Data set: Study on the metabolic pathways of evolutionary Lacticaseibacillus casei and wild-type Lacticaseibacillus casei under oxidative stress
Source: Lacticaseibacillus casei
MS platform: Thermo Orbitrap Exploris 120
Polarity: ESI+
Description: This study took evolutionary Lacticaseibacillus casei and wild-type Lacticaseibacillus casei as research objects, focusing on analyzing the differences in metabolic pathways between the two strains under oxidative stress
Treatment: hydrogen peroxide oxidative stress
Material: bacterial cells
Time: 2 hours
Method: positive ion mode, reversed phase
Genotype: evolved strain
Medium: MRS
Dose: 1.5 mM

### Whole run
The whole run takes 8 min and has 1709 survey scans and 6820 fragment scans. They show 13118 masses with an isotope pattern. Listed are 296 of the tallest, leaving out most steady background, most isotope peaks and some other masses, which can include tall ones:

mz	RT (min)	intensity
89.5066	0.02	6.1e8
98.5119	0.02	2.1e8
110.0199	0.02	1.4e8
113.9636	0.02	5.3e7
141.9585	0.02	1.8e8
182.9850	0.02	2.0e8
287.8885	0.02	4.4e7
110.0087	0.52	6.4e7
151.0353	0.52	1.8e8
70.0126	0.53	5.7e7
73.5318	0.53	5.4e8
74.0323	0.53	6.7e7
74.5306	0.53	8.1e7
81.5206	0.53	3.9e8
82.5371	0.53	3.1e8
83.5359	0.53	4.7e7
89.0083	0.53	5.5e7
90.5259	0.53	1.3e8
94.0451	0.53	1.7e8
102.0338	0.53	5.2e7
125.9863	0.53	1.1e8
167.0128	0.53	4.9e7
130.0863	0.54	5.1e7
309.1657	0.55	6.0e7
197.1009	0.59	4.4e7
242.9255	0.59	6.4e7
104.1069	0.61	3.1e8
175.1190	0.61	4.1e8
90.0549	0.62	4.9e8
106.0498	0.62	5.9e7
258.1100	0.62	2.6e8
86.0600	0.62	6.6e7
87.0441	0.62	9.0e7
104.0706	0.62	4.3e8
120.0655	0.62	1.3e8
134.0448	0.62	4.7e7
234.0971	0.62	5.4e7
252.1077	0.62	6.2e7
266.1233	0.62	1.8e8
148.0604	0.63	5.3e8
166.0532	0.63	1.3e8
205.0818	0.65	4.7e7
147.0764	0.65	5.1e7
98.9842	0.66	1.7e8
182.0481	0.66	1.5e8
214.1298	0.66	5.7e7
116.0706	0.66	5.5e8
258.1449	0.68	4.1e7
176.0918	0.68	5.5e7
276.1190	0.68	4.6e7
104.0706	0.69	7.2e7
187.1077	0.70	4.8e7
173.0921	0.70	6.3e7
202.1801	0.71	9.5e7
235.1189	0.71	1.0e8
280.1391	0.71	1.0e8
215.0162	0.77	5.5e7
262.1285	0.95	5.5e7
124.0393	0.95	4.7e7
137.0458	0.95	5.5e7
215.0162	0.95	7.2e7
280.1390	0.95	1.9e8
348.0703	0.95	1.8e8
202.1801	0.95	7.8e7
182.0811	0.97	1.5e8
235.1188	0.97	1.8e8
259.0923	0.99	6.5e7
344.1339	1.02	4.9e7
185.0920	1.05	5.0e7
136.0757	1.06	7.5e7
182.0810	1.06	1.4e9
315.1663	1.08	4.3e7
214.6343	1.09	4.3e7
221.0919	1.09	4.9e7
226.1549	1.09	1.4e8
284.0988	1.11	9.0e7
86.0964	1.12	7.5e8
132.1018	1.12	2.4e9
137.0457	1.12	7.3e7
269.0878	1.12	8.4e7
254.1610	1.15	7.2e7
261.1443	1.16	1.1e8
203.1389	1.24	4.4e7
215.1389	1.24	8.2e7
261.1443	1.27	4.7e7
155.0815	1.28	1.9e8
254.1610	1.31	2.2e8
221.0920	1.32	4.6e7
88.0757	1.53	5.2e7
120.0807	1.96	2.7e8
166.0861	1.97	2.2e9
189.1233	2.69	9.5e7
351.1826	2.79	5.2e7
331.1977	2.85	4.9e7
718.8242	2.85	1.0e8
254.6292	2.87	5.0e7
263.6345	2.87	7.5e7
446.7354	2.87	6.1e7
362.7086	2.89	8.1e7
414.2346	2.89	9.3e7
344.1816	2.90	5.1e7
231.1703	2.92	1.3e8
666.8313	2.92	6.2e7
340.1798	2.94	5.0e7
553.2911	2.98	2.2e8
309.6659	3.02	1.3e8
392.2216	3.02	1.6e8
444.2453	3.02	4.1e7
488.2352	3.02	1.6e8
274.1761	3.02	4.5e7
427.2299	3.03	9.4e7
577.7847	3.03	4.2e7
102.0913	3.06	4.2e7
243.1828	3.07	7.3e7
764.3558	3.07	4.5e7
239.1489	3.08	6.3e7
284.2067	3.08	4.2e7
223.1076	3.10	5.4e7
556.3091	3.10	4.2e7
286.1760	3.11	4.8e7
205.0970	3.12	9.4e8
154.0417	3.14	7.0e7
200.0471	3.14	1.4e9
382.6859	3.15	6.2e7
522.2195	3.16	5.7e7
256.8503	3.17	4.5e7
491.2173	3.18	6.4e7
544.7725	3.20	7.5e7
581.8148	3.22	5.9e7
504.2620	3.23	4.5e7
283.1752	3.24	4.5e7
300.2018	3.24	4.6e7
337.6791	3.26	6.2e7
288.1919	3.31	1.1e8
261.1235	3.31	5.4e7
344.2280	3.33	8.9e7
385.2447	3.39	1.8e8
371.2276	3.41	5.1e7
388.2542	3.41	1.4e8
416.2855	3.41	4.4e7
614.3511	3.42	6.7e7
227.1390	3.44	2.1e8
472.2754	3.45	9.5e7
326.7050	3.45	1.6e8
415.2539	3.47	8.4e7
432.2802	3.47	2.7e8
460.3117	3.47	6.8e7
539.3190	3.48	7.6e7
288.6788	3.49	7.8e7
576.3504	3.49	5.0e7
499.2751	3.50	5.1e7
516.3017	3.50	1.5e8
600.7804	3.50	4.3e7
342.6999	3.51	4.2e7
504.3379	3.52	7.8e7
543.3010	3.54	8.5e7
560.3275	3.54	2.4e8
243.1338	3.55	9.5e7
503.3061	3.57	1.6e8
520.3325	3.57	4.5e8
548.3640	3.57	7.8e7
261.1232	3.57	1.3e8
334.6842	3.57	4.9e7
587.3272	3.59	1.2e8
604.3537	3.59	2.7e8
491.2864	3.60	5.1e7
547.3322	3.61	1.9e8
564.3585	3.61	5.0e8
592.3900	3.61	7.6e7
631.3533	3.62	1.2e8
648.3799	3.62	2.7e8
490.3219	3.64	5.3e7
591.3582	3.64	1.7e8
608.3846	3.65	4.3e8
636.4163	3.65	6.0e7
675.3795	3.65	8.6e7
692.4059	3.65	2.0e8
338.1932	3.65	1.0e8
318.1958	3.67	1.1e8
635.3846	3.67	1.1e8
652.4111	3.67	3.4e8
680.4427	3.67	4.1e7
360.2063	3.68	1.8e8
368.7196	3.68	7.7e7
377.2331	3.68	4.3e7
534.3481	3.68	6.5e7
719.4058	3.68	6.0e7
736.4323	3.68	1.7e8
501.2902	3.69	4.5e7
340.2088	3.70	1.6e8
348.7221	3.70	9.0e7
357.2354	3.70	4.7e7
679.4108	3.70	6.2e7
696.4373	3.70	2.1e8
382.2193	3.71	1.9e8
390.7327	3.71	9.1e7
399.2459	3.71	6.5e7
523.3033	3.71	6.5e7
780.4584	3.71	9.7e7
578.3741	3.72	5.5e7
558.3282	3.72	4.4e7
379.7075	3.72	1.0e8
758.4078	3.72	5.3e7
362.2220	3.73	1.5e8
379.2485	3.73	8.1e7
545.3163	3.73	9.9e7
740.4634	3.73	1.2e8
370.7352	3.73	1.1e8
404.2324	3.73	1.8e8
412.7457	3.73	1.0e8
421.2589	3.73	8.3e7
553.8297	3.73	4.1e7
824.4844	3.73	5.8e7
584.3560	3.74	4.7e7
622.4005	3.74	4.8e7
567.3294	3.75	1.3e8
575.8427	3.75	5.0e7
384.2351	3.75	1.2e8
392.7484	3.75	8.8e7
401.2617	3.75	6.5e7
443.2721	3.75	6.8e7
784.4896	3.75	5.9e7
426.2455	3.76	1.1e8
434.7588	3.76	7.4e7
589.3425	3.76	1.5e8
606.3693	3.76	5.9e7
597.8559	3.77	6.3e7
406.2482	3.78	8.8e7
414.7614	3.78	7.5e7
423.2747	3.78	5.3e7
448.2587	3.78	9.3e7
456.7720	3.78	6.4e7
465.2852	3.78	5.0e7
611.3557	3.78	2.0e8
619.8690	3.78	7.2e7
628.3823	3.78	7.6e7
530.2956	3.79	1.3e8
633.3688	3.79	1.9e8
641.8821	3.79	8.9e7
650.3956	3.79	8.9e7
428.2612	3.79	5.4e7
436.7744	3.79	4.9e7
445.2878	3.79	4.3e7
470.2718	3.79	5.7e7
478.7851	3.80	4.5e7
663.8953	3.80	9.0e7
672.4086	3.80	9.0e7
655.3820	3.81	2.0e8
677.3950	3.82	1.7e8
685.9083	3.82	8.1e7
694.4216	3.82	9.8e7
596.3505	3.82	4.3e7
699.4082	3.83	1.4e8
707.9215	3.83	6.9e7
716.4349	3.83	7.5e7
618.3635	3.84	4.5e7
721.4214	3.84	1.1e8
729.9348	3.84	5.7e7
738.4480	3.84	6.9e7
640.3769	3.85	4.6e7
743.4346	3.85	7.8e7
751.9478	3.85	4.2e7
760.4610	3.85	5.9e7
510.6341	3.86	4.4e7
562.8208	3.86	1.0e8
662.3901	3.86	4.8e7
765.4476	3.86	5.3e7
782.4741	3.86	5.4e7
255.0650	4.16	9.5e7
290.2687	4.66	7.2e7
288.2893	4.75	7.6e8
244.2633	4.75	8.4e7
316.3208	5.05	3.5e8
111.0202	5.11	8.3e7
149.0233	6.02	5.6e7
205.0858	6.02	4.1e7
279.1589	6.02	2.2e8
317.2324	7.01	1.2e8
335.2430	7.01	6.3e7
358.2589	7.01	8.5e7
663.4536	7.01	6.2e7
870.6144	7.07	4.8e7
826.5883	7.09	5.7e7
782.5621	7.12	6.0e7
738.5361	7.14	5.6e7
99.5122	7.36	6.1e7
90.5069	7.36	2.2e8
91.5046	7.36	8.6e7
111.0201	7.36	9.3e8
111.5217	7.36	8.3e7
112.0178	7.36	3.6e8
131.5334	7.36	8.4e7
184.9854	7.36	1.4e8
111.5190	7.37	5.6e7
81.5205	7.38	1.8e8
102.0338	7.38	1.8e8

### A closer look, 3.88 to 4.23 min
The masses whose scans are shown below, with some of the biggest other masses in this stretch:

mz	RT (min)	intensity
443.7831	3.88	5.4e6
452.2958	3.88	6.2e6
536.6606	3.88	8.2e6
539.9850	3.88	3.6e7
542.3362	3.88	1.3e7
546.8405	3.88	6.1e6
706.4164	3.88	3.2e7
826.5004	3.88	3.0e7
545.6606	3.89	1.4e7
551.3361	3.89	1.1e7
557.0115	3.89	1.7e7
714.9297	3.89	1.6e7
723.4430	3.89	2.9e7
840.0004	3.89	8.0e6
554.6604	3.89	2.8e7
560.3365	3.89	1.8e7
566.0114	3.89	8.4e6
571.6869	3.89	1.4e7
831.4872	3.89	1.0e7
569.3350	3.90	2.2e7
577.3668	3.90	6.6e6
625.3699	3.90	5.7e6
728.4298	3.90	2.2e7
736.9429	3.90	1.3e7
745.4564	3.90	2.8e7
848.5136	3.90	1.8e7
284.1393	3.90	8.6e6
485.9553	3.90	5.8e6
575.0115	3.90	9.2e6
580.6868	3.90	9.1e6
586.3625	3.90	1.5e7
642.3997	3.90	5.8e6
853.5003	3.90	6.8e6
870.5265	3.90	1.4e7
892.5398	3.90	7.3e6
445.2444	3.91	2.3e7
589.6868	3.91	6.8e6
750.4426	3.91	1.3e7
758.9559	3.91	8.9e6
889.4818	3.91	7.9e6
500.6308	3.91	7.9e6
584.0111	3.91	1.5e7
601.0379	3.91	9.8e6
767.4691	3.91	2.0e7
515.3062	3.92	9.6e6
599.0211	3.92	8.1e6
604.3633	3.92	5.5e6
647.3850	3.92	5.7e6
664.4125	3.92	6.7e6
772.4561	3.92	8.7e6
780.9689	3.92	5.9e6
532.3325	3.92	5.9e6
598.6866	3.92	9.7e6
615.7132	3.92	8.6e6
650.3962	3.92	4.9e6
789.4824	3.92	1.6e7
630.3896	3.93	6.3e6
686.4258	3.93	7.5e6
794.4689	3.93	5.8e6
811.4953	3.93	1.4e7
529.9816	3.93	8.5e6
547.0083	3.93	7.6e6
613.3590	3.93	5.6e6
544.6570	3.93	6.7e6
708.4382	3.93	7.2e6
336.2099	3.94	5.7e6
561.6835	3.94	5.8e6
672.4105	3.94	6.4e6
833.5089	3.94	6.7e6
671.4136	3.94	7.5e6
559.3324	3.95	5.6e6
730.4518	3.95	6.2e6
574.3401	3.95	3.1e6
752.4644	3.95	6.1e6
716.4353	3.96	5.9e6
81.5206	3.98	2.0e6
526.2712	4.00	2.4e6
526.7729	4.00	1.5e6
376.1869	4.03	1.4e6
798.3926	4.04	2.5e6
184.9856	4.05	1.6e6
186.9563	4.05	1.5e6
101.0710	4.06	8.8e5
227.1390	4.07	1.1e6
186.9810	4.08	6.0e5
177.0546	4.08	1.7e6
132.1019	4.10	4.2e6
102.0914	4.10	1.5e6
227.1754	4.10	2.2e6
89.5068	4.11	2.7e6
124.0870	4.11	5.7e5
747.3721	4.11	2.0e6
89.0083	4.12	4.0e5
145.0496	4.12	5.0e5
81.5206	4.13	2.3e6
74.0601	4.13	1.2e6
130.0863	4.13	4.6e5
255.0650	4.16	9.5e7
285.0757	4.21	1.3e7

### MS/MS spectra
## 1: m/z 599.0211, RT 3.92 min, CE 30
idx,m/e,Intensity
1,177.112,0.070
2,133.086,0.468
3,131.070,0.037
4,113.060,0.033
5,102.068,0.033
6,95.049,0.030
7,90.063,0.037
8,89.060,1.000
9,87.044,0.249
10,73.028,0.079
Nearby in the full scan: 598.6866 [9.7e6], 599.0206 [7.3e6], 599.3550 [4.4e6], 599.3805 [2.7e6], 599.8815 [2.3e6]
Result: By mass alone: 133.086 C6H13O3+, 89.060 C4H9O2+, 87.044 C4H7O2+, 73.028 C3H5O2+. The spectrum may be mixed.

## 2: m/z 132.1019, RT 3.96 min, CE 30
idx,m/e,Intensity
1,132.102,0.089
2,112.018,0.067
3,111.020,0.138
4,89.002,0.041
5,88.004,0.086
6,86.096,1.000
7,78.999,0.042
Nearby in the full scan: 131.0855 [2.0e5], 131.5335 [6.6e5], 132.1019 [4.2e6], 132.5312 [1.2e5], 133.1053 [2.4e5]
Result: Ion C6H14NO2+, likely [M+H]+ of C6H13NO2; structure open. This scan alone may not settle the call.
Ranked candidates for C6H13NO2 [M+H]+:
Leucine, CC(C)CC(N)C(=O)O 12%
Isoleucine, CCC(C)C(N)C(=O)O 6%
Norleucine, CCCCC(N)C(=O)O 4%
none of these 78%
Peak assignments:
86.096 C5H12N+ (loss of CH2O2)
132.102 precursor

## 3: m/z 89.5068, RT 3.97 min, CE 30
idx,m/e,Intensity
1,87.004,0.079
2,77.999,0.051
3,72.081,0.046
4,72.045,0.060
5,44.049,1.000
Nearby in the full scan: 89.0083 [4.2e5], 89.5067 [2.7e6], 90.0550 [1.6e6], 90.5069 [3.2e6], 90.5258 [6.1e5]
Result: No annotation. The spectrum may be mixed.

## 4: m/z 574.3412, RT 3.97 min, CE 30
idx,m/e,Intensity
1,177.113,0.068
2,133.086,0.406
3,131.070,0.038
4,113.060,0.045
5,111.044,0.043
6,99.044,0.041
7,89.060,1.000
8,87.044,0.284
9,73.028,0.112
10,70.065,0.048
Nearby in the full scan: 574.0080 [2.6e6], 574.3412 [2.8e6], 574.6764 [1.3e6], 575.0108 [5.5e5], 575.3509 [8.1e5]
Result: Ion C25H52NO13+, likely [M+NH4]+ of C25H48O13; structure open. The spectrum may be mixed.
Peak assignments:
73.028 C3H5O2+
87.044 C4H7O2+
89.060 C4H9O2+
99.044 C5H7O2+
111.044 C6H7O2+
113.060 C6H9O2+
133.086 C6H13O3+
177.113 C8H17O4+

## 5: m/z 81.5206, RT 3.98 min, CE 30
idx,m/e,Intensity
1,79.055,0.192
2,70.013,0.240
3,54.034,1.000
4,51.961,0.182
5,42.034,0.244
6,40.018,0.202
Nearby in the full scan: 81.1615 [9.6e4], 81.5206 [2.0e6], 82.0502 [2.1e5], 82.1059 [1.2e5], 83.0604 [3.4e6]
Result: No annotation.

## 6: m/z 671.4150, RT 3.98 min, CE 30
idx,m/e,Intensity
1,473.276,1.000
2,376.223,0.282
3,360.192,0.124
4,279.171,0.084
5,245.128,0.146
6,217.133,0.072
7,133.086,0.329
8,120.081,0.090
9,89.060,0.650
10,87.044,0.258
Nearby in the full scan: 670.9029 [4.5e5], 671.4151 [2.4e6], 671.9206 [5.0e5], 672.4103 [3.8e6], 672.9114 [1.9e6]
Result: [M+H]+ of C35H54N6O7; a weak lead is CC(C)CC(NC(=O)C(Cc1ccccc1)NC(=O)C1CCCN1C(=O)C1CCCN1C(=O)C(NC(=O)C(N)C(C)C)C(C)C)C(=O)O or something close to it.
Ranked candidates for C35H54N6O7 [M+H]+:
CC(C)CC(NC(=O)C(Cc1ccccc1)NC(=O)C1CCCN1C(=O)C1CCCN1C(=O)C(NC(=O)C(N)C(C)C)C(C)C)C(=O)O 26%
CCC(C)C(NC(=O)C(Cc1ccccc1)NC(=O)C1CCCN1C(=O)C1CCCN1C(=O)C(NC(=O)C(N)C(C)C)C(C)C)C(=O)O (in silico) 6%
none of these 68%
Peak assignments:
87.044 C4H7O2+
120.081 C8H10N+
217.133 C13H17N2O+
245.128 C14H17N2O2+
279.171 C15H23N2O3+
360.192 C19H26N3O4+
376.223 C20H30N3O4+
473.276 C25H37N4O5+ (loss of C10H18N2O2)

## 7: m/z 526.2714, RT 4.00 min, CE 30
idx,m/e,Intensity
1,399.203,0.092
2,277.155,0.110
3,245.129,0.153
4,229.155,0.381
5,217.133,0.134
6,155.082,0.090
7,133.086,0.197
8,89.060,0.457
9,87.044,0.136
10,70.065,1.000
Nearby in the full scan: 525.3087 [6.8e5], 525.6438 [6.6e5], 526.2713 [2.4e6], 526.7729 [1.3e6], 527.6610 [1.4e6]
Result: By mass alone: 133.086 C6H13O3+, 89.060 C4H9O2+, 87.044 C4H7O2+, 70.065 C4H8N+. The spectrum may be mixed.

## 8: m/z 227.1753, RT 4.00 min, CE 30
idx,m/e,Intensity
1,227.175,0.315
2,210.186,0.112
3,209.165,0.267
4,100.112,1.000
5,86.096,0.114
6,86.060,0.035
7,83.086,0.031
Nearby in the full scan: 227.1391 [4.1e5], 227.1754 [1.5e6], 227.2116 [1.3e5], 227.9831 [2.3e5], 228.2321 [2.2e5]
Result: Tentatively 1,8-diazacyclotetradecane-2,7-dione, O=C1CCCCC(=O)NCCCCCCN1 (C12H22N2O2, [M+H]+).
Ranked candidates for C12H22N2O2 [M+H]+:
1,8-diazacyclotetradecane-2,7-dione, O=C1CCCCC(=O)NCCCCCCN1 51%
none of these 49%
Peak assignments:
86.096 C5H12N+ (loss of C7H11NO2)
100.112 C6H14N+ (loss of C6H9NO2)
209.165 C12H21N2O+ (loss of H2O)
227.175 precursor

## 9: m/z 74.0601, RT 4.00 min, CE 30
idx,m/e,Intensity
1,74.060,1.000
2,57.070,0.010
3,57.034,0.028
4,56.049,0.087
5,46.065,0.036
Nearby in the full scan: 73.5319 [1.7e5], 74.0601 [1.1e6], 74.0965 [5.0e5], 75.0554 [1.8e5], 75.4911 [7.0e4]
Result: Ion C3H8NO+, likely [M+H]+ of C3H7NO; structure open.
Ranked candidates for C3H7NO [M+H]+:
Aminoacetone, CC(=O)CN 24%
Propanamide, CCC(N)=O 9%
2-aminoprop-2-en-1-ol, C=C(N)CO 3%
none of these 64%
Peak assignments:
46.065 C2H8N+ (loss of CO)
56.049 C3H6N+ (loss of H2O)
57.034 C3H5O+ (loss of NH3)
74.060 precursor

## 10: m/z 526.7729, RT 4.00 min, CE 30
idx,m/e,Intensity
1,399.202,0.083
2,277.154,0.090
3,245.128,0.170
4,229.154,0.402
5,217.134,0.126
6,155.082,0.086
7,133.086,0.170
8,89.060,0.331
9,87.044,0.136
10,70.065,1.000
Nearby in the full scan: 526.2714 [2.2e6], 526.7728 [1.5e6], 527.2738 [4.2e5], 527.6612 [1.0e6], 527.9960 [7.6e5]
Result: By mass alone: 133.086 C6H13O3+, 89.060 C4H9O2+, 87.044 C4H7O2+, 70.065 C4H8N+. The spectrum may be mixed.

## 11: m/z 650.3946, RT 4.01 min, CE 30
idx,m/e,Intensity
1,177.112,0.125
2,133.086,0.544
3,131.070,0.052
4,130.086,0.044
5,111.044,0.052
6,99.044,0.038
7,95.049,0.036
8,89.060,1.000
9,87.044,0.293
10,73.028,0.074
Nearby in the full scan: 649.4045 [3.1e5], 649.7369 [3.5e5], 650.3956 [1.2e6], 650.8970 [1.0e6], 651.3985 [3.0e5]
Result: Ion C28H60NO15+, likely [M+NH4]+ of C28H56O15; structure open. The spectrum may be mixed.
Ranked candidates:
COC(=O)CCOCCOCCOCCOCCOCCOCCOCCOCCOCCOCCOCCOCCO as [M+NH4]+ 24%
CC(=O)OCCOCCOCCOCCOCCOCCOCCOCCOCCOCCOCCOCCOCCO as [M+NH4]+ 9%
NOCCOCCOCCOCCOCCOCCOCCOCCOCCOCCOCCOCCOCCOCCO as [M+H]+ 7%
O=CCOCCOCCOCCOCCOCCOCCOCCOCCOCCOCCOCCOCCOCCO as [M+NH4]+ (in silico) 3%
none of these 57%
Peak assignments:
73.028 C3H5O2+
87.044 C4H7O2+
89.060 C4H9O2+
111.044 C6H7O2+
131.070 C6H11O3+
133.086 C6H13O3+
177.112 C8H17O4+

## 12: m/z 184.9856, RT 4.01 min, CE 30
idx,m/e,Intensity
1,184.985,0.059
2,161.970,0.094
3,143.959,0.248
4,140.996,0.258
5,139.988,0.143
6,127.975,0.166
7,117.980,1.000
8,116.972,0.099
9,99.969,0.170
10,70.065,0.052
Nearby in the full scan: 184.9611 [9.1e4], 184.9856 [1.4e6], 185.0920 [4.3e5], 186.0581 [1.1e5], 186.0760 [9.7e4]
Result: Reads as inorganic or metal-containing ion.

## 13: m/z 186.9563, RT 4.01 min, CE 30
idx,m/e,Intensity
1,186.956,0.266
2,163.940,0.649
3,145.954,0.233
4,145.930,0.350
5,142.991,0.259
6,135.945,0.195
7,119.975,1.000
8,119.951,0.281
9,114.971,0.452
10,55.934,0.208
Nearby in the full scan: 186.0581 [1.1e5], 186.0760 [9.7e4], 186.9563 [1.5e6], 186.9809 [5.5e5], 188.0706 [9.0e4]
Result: Reads as inorganic or metal-containing ion.

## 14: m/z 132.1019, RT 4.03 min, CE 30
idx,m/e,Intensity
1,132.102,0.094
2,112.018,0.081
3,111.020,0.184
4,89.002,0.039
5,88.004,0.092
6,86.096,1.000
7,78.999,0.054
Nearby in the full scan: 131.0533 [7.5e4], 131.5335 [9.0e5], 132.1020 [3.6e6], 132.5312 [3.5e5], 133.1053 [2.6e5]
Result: Ion C6H14NO2+, likely [M+H]+ of C6H13NO2; structure open. This scan alone may not settle the call.
Ranked candidates for C6H13NO2 [M+H]+:
Leucine, CC(C)CC(N)C(=O)O 12%
Isoleucine, CCC(C)C(N)C(=O)O 6%
Norleucine, CCCCC(N)C(=O)O 4%
none of these 78%
Peak assignments:
86.096 C5H12N+ (loss of CH2O2)
132.102 precursor

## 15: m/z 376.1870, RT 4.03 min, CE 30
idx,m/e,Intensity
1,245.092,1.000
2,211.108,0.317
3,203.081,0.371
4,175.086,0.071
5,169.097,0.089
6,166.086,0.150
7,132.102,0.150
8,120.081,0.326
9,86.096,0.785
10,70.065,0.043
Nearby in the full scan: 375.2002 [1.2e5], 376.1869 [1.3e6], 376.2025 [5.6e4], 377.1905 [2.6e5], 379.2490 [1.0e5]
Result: [M+H]+ of C19H25N3O5; a weak lead is CC(C)CC(NC(=O)CC1NC(=O)C(Cc2ccccc2)NC1=O)C(=O)O or something close to it.
Ranked candidates for C19H25N3O5 [M+H]+:
CC(C)CC(NC(=O)CC1NC(=O)C(Cc2ccccc2)NC1=O)C(=O)O 24%
CCC(C)C(NC(=O)CC1NC(=O)C(Cc2ccccc2)NC1=O)C(=O)O 14%
none of these 62%
Peak assignments:
70.065 C4H8N+
86.096 C5H12N+
120.081 C8H10N+
132.102 C6H14NO2+
166.086 C9H12NO2+
169.097 C8H13N2O2+
175.086 C10H11N2O+
203.081 C11H11N2O2+ (loss of C8H15NO3)
211.108 C10H15N2O3+ (loss of C9H11NO2)
245.092 C13H13N2O3+ (loss of C6H13NO2)

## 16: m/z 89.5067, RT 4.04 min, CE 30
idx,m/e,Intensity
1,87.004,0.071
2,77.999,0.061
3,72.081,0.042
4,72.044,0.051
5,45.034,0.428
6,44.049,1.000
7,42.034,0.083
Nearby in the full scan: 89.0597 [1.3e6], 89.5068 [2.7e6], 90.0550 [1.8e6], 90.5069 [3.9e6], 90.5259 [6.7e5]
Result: Unassigned. The spectrum may be mixed.

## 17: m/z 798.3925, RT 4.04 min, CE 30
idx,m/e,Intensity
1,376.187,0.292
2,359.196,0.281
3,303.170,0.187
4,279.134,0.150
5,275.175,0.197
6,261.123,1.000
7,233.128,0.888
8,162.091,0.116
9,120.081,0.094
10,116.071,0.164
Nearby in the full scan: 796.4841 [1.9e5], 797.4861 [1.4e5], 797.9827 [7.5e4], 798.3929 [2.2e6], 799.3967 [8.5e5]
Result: Best ion formula, uncertain: C40H56N5O12+. This scan alone may not settle the call.
Peak assignments:
116.071 C5H10NO2+
120.081 C8H10N+
162.091 C10H12NO+
233.128 C13H17N2O2+
261.123 C14H17N2O3+
275.175 C16H23N2O2+
279.134 C14H19N2O4+
303.170 C17H23N2O3+
359.196 C20H27N2O4+
376.187 C19H26N3O5+

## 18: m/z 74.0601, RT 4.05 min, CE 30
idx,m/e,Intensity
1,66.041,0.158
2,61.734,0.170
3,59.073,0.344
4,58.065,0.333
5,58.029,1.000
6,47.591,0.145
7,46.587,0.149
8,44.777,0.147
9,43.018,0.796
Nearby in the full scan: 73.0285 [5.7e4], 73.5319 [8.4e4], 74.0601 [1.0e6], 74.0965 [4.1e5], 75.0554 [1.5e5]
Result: [M+H]+ of C3H7NO; a weak lead is N-Methylacetamide, CNC(C)=O or something close to it.
Ranked candidates for C3H7NO [M+H]+:
N-Methylacetamide, CNC(C)=O 46%
none of these 54%
Peak assignments:
43.018 C2H3O+ (loss of CH5N)
58.029 C2H4NO+ (loss of CH4)

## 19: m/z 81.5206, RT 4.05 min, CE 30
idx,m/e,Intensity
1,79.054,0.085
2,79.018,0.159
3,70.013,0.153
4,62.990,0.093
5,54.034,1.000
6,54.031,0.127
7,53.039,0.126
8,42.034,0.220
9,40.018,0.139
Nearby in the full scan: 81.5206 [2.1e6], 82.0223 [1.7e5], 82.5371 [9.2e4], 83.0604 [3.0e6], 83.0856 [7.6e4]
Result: Unknown.

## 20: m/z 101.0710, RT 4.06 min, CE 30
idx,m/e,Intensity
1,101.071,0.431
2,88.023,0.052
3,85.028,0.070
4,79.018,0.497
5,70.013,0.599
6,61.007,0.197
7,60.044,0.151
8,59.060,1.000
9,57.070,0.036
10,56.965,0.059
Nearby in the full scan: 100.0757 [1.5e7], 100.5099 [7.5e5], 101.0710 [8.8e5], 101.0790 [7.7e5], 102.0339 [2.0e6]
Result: Mass differences fit C2H2O to 59.060. By mass alone: 60.044 C2H6NO+, 59.060 C2H7N2+. The spectrum may be mixed.

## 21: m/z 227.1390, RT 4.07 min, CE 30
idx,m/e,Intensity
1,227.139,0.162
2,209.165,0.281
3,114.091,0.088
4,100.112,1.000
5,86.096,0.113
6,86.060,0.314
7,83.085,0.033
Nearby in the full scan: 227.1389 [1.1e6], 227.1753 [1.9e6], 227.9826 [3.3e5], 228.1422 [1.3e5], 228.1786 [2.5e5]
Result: Best ion formula, uncertain: C11H19N2O3+. This spectrum alone may not be enough to confirm it. The spectrum may be mixed.
Peak assignments:
86.060 C4H8NO+ (loss of C7H11NO2)
86.096 C5H12N+ (loss of C6H7NO3)
100.112 C6H14N+ (loss of C5H5NO3)
114.091 C6H12NO+ (loss of C5H7NO2)
227.139 precursor

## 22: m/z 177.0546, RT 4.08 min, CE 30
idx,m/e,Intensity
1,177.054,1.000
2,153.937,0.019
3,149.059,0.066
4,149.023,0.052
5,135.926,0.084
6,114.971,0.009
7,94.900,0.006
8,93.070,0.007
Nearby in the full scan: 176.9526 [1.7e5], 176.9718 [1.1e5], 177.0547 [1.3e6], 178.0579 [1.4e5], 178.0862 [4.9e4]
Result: Best ion formula, uncertain: C10H9O3+.
Peak assignments:
93.070 C7H9+ (loss of C3O3)
149.023 C8H5O3+ (loss of C2H4)
149.059 C9H9O2+ (loss of CO)
177.054 precursor

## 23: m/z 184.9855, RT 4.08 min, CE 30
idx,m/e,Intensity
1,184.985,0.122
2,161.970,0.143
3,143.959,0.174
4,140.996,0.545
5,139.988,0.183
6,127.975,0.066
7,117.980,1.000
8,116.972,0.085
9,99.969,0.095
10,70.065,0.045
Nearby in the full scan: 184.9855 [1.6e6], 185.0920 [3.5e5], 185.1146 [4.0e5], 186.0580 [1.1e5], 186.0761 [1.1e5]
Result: Reads as inorganic or metal-containing ion.

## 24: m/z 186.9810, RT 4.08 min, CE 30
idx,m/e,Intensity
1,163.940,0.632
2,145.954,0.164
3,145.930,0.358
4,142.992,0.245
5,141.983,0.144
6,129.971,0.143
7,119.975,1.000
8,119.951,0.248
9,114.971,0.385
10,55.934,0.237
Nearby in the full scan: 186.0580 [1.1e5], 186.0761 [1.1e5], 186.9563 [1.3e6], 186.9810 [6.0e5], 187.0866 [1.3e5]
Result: Reads as inorganic or metal-containing ion. The spectrum may be mixed.

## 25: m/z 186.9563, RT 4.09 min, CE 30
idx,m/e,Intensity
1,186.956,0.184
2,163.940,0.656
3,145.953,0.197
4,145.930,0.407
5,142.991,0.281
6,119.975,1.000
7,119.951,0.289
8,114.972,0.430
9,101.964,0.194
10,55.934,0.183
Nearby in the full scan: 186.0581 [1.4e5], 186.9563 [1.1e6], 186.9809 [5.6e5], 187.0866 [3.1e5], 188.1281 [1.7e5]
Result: Reads as inorganic or metal-containing ion. The spectrum may be mixed.

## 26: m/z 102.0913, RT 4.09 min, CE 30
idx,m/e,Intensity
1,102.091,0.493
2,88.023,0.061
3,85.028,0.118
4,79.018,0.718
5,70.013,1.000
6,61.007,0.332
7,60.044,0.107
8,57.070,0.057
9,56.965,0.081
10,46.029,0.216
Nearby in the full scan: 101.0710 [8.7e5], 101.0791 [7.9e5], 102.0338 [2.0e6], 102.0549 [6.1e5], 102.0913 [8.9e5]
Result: Best ion formula, uncertain: C5H12NO+. Some main peaks are unassigned, so the spectrum may be mixed. The spectrum may be mixed.

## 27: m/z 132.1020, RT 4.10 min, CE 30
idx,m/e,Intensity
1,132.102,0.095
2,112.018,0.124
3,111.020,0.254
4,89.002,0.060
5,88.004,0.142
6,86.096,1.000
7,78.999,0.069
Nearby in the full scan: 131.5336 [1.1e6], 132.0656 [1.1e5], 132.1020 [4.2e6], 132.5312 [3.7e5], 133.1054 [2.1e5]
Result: Ion C6H14NO2+, likely [M+H]+ of C6H13NO2; structure open. This scan alone may not settle the call.
Ranked candidates for C6H13NO2 [M+H]+:
Leucine, CC(C)CC(N)C(=O)O 12%
Isoleucine, CCC(C)C(N)C(=O)O 6%
Norleucine, CCCCC(N)C(=O)O 4%
none of these 78%
Peak assignments:
86.096 C5H12N+ (loss of CH2O2)
132.102 precursor

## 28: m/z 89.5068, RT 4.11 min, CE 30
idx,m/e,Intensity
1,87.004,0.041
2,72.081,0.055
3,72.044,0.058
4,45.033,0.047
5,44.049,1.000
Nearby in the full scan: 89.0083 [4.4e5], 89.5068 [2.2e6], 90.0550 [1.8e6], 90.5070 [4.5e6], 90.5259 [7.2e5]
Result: No confident match or formula. The spectrum may be mixed.

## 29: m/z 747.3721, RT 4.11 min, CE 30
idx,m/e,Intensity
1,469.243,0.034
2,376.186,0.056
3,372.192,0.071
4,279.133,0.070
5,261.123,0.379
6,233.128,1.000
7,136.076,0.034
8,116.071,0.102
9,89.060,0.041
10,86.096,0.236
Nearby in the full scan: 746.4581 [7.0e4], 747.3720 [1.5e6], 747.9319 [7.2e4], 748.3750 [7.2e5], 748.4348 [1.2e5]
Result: Ion C39H51N6O9+, likely [M+H]+ of C39H50N6O9; structure open.
Peak assignments:
86.096 C5H12N+
116.071 C5H10NO2+
233.128 C13H17N2O2+
261.123 C14H17N2O3+
279.133 C14H19N2O4+
372.192 C20H26N3O4+
376.186 C19H26N3O5+

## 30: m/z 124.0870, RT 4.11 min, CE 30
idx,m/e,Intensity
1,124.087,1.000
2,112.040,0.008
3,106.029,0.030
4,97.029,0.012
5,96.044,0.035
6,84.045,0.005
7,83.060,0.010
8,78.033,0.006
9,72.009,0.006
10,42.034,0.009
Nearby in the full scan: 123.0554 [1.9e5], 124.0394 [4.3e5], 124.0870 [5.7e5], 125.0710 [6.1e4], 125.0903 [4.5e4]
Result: Best ion formula, uncertain: C6H10N3+. This scan alone may not settle the call.

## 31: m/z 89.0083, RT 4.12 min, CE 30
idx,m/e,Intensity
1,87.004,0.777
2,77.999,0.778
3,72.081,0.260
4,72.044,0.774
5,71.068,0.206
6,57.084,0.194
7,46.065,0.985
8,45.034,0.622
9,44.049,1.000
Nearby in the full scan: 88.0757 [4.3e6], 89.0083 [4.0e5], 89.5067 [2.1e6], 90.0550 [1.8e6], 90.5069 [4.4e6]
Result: Unknown. The spectrum may be mixed.

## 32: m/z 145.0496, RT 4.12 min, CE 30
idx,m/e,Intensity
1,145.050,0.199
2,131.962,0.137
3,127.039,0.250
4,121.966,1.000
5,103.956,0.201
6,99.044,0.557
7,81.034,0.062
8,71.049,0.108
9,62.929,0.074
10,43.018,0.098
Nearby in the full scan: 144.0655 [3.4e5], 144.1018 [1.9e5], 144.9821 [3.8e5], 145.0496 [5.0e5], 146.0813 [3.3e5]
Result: Composition C6H9O4+; not identified further. The spectrum may be mixed.

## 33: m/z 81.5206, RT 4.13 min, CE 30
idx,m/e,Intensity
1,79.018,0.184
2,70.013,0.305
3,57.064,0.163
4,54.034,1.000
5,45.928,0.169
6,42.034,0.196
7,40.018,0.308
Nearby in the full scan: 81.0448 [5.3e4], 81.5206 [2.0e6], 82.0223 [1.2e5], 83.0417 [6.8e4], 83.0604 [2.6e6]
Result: Unassigned.

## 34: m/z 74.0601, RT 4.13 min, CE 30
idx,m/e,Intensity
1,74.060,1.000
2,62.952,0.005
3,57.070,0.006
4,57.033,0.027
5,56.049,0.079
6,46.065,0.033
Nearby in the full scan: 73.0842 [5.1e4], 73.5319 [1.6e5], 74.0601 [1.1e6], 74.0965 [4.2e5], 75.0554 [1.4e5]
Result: Ion C3H8NO+, likely [M+H]+ of C3H7NO; structure open.
Ranked candidates for C3H7NO [M+H]+:
Aminoacetone, CC(=O)CN 24%
Propanamide, CCC(N)=O 9%
2-aminoprop-2-en-1-ol, C=C(N)CO 3%
none of these 64%
Peak assignments:
46.065 C2H8N+ (loss of CO)
56.049 C3H6N+ (loss of H2O)
57.033 C3H5O+ (loss of NH3)
74.060 precursor

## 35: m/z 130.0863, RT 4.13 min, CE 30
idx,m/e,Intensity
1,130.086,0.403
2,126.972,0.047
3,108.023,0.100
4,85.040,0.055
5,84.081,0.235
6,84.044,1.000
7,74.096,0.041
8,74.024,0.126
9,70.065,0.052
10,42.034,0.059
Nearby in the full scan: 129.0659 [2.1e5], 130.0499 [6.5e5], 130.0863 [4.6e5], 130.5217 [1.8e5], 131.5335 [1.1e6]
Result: Composition C6H12NO2+; not identified further. Likely class: Carboxylic acids and derivatives. May be an in-source fragment.
Peak assignments:
42.034 C2H4N+ (loss of C4H8O2)
70.065 C4H8N+ (loss of C2H4O2)
74.024 C2H4NO2+ (loss of C4H8)
74.096 C4H12N+ (loss of C2O2)
84.044 C4H6NO+ (loss of C2H6O)
84.081 C5H10N+ (loss of CH2O2)
130.086 precursor

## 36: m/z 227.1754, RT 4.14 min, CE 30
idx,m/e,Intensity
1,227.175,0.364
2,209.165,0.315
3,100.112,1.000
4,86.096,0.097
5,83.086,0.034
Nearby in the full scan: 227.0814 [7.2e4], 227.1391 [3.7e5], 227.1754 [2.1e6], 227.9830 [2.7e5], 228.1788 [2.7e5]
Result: Tentatively 1,8-diazacyclotetradecane-2,7-dione, O=C1CCCCC(=O)NCCCCCCN1 (C12H22N2O2, [M+H]+).
Ranked candidates for C12H22N2O2 [M+H]+:
1,8-diazacyclotetradecane-2,7-dione, O=C1CCCCC(=O)NCCCCCCN1 52%
none of these 48%
Peak assignments:
86.096 C5H12N+ (loss of C7H11NO2)
100.112 C6H14N+ (loss of C6H9NO2)
209.165 C12H21N2O+ (loss of H2O)
227.175 precursor

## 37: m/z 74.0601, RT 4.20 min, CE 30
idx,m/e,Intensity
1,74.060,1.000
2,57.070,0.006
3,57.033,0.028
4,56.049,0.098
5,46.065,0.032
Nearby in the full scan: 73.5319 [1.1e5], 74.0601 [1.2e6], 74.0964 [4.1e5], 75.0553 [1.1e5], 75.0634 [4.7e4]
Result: Ion C3H8NO+, likely [M+H]+ of C3H7NO; structure open.
Ranked candidates for C3H7NO [M+H]+:
Aminoacetone, CC(=O)CN 24%
Propanamide, CCC(N)=O 9%
2-aminoprop-2-en-1-ol, C=C(N)CO 3%
none of these 64%
Peak assignments:
46.065 C2H8N+ (loss of CO)
56.049 C3H6N+ (loss of H2O)
57.033 C3H5O+ (loss of NH3)
74.060 precursor

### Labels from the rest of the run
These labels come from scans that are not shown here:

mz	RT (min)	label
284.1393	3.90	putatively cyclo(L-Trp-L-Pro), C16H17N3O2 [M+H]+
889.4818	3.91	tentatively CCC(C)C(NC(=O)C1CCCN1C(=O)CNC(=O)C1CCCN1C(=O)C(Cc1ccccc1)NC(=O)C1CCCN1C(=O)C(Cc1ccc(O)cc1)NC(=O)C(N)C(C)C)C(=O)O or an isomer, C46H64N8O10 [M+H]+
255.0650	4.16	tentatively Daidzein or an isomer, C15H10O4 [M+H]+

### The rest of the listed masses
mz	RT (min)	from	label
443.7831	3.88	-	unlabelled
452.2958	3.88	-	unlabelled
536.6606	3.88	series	likely a PEG-type polymer or detergent, one of a series 44.026 Da apart in neutral mass
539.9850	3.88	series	likely a PEG-type polymer or detergent, one of a series 44.026 Da apart in neutral mass
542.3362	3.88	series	likely a PEG-type polymer or detergent, one of a series 44.026 Da apart in neutral mass
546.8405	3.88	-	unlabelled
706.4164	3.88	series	likely a PEG-type polymer or detergent, one of a series 44.026 Da apart in neutral mass
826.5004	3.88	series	likely a PEG-type polymer or detergent, one of a series 44.026 Da apart in neutral mass
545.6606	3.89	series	likely a PEG-type polymer or detergent, one of a series 44.026 Da apart in neutral mass
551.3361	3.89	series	likely a PEG-type polymer or detergent, one of a series 44.026 Da apart in neutral mass
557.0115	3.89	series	likely a PEG-type polymer or detergent, one of a series 44.026 Da apart in neutral mass
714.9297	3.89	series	likely a PEG-type polymer or detergent, one of a series 44.026 Da apart in neutral mass
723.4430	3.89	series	likely a PEG-type polymer or detergent, one of a series 44.026 Da apart in neutral mass
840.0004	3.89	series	likely a PEG-type polymer or detergent, one of a series 44.026 Da apart in neutral mass
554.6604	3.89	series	likely a PEG-type polymer or detergent, one of a series 44.026 Da apart in neutral mass
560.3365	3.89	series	likely a PEG-type polymer or detergent, one of a series 44.026 Da apart in neutral mass
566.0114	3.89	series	likely a PEG-type polymer or detergent, one of a series 44.026 Da apart in neutral mass
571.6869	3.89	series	likely a PEG-type polymer or detergent, one of a series 44.026 Da apart in neutral mass
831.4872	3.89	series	likely a PEG-type polymer or detergent, one of a series 44.026 Da apart in neutral mass
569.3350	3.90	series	likely a PEG-type polymer or detergent, one of a series 44.026 Da apart in neutral mass
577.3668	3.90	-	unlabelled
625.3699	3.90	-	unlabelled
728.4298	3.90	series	likely a PEG-type polymer or detergent, one of a series 44.026 Da apart in neutral mass
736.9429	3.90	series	likely a PEG-type polymer or detergent, one of a series 44.026 Da apart in neutral mass
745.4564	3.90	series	likely a PEG-type polymer or detergent, one of a series 44.026 Da apart in neutral mass
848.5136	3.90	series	likely a PEG-type polymer or detergent, one of a series 44.026 Da apart in neutral mass
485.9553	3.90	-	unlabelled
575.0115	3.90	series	likely a PEG-type polymer or detergent, one of a series 44.026 Da apart in neutral mass
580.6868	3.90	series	likely a PEG-type polymer or detergent, one of a series 44.026 Da apart in neutral mass
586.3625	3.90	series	likely a PEG-type polymer or detergent, one of a series 44.026 Da apart in neutral mass
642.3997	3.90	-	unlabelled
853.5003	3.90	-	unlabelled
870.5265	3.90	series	likely a PEG-type polymer or detergent, one of a series 44.026 Da apart in neutral mass
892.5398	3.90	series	likely a PEG-type polymer or detergent, one of a series 44.026 Da apart in neutral mass
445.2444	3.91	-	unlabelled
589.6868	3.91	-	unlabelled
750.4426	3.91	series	likely a PEG-type polymer or detergent, one of a series 44.026 Da apart in neutral mass
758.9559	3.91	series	likely a PEG-type polymer or detergent, one of a series 44.026 Da apart in neutral mass
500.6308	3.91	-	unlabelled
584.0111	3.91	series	likely a PEG-type polymer or detergent, one of a series 44.026 Da apart in neutral mass
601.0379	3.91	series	likely a PEG-type polymer or detergent, one of a series 44.026 Da apart in neutral mass
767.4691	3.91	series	likely a PEG-type polymer or detergent, one of a series 44.026 Da apart in neutral mass
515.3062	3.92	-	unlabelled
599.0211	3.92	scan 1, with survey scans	probably an isotope peak of 598.6866
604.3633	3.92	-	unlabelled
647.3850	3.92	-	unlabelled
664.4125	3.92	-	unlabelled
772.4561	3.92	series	likely a PEG-type polymer or detergent, one of a series 44.026 Da apart in neutral mass
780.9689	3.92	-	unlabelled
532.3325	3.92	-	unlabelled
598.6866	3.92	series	likely a PEG-type polymer or detergent, one of a series 44.026 Da apart in neutral mass
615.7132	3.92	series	likely a PEG-type polymer or detergent, one of a series 44.026 Da apart in neutral mass
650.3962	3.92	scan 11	probably C28H56O15 [M+NH4]+ (the spectrum may be mixed)
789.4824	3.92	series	likely a PEG-type polymer or detergent, one of a series 44.026 Da apart in neutral mass
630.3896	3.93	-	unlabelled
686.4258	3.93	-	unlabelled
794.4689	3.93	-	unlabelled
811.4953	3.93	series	likely a PEG-type polymer or detergent, one of a series 44.026 Da apart in neutral mass
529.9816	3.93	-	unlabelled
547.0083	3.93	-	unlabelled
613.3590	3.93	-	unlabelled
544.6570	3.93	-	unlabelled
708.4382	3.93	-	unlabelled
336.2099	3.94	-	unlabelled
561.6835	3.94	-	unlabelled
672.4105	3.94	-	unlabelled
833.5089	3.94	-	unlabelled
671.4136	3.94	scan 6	tentatively CC(C)CC(NC(=O)C(Cc1ccccc1)NC(=O)C1CCCN1C(=O)C1CCCN1C(=O)C(NC(=O)C(N)C(C)C)C(C)C)C(=O)O or an isomer, C35H54N6O7 [M+H]+
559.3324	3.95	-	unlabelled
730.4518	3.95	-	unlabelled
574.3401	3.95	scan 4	probably C25H48O13 [M+NH4]+ (the spectrum may be mixed)
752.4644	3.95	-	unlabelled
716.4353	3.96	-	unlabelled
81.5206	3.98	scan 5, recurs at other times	unlabelled (perhaps background, or a peak's tail)
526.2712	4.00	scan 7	unlabelled
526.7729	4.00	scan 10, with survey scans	probably an isotope peak of 526.2712
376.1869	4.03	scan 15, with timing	tentatively CC(C)CC(NC(=O)CC1NC(=O)C(Cc2ccccc2)NC1=O)C(=O)O or an isomer, C19H25N3O5 [M+H]+, though it may just be an in-source fragment of the molecule that gives 798.3926 (tentatively C40H56N5O12+)
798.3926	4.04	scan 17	tentatively C40H56N5O12+
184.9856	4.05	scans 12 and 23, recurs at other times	probably an inorganic or metal-containing ion (perhaps background, or a peak's tail)
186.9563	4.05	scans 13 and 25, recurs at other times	probably an inorganic or metal-containing ion (perhaps background, or a peak's tail)
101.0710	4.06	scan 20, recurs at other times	unlabelled (perhaps background, or a peak's tail)
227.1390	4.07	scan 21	tentatively C11H19N2O3+ (the spectrum may be mixed)
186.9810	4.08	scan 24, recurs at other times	probably an inorganic or metal-containing ion (perhaps background, or a peak's tail)
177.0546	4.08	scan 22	tentatively C10H9O3+
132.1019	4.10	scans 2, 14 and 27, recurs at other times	probably C6H13NO2 [M+H]+ (perhaps background, or a peak's tail)
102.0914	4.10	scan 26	tentatively C5H12NO+ (the spectrum may be mixed)
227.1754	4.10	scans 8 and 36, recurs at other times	tentatively 1,8-diazacyclotetradecane-2,7-dione, C12H22N2O2 [M+H]+, usually a lab contaminant (perhaps background, or a peak's tail)
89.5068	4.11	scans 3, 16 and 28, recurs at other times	unlabelled (perhaps background, or a peak's tail)
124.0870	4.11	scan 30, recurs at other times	tentatively C6H10N3+ (perhaps background, or a peak's tail)
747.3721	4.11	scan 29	probably C39H50N6O9 [M+H]+
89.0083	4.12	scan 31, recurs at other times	unlabelled (perhaps background, or a peak's tail)
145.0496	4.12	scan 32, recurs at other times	probably C6H9O4+ (the spectrum may be mixed) (perhaps background, or a peak's tail)
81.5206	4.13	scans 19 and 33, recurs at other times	unlabelled (perhaps background, or a peak's tail)
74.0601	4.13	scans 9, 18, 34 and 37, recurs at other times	tentatively N-Methylacetamide or an isomer, C3H7NO [M+H]+ (perhaps background, or a peak's tail)
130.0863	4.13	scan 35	C6H12NO2+
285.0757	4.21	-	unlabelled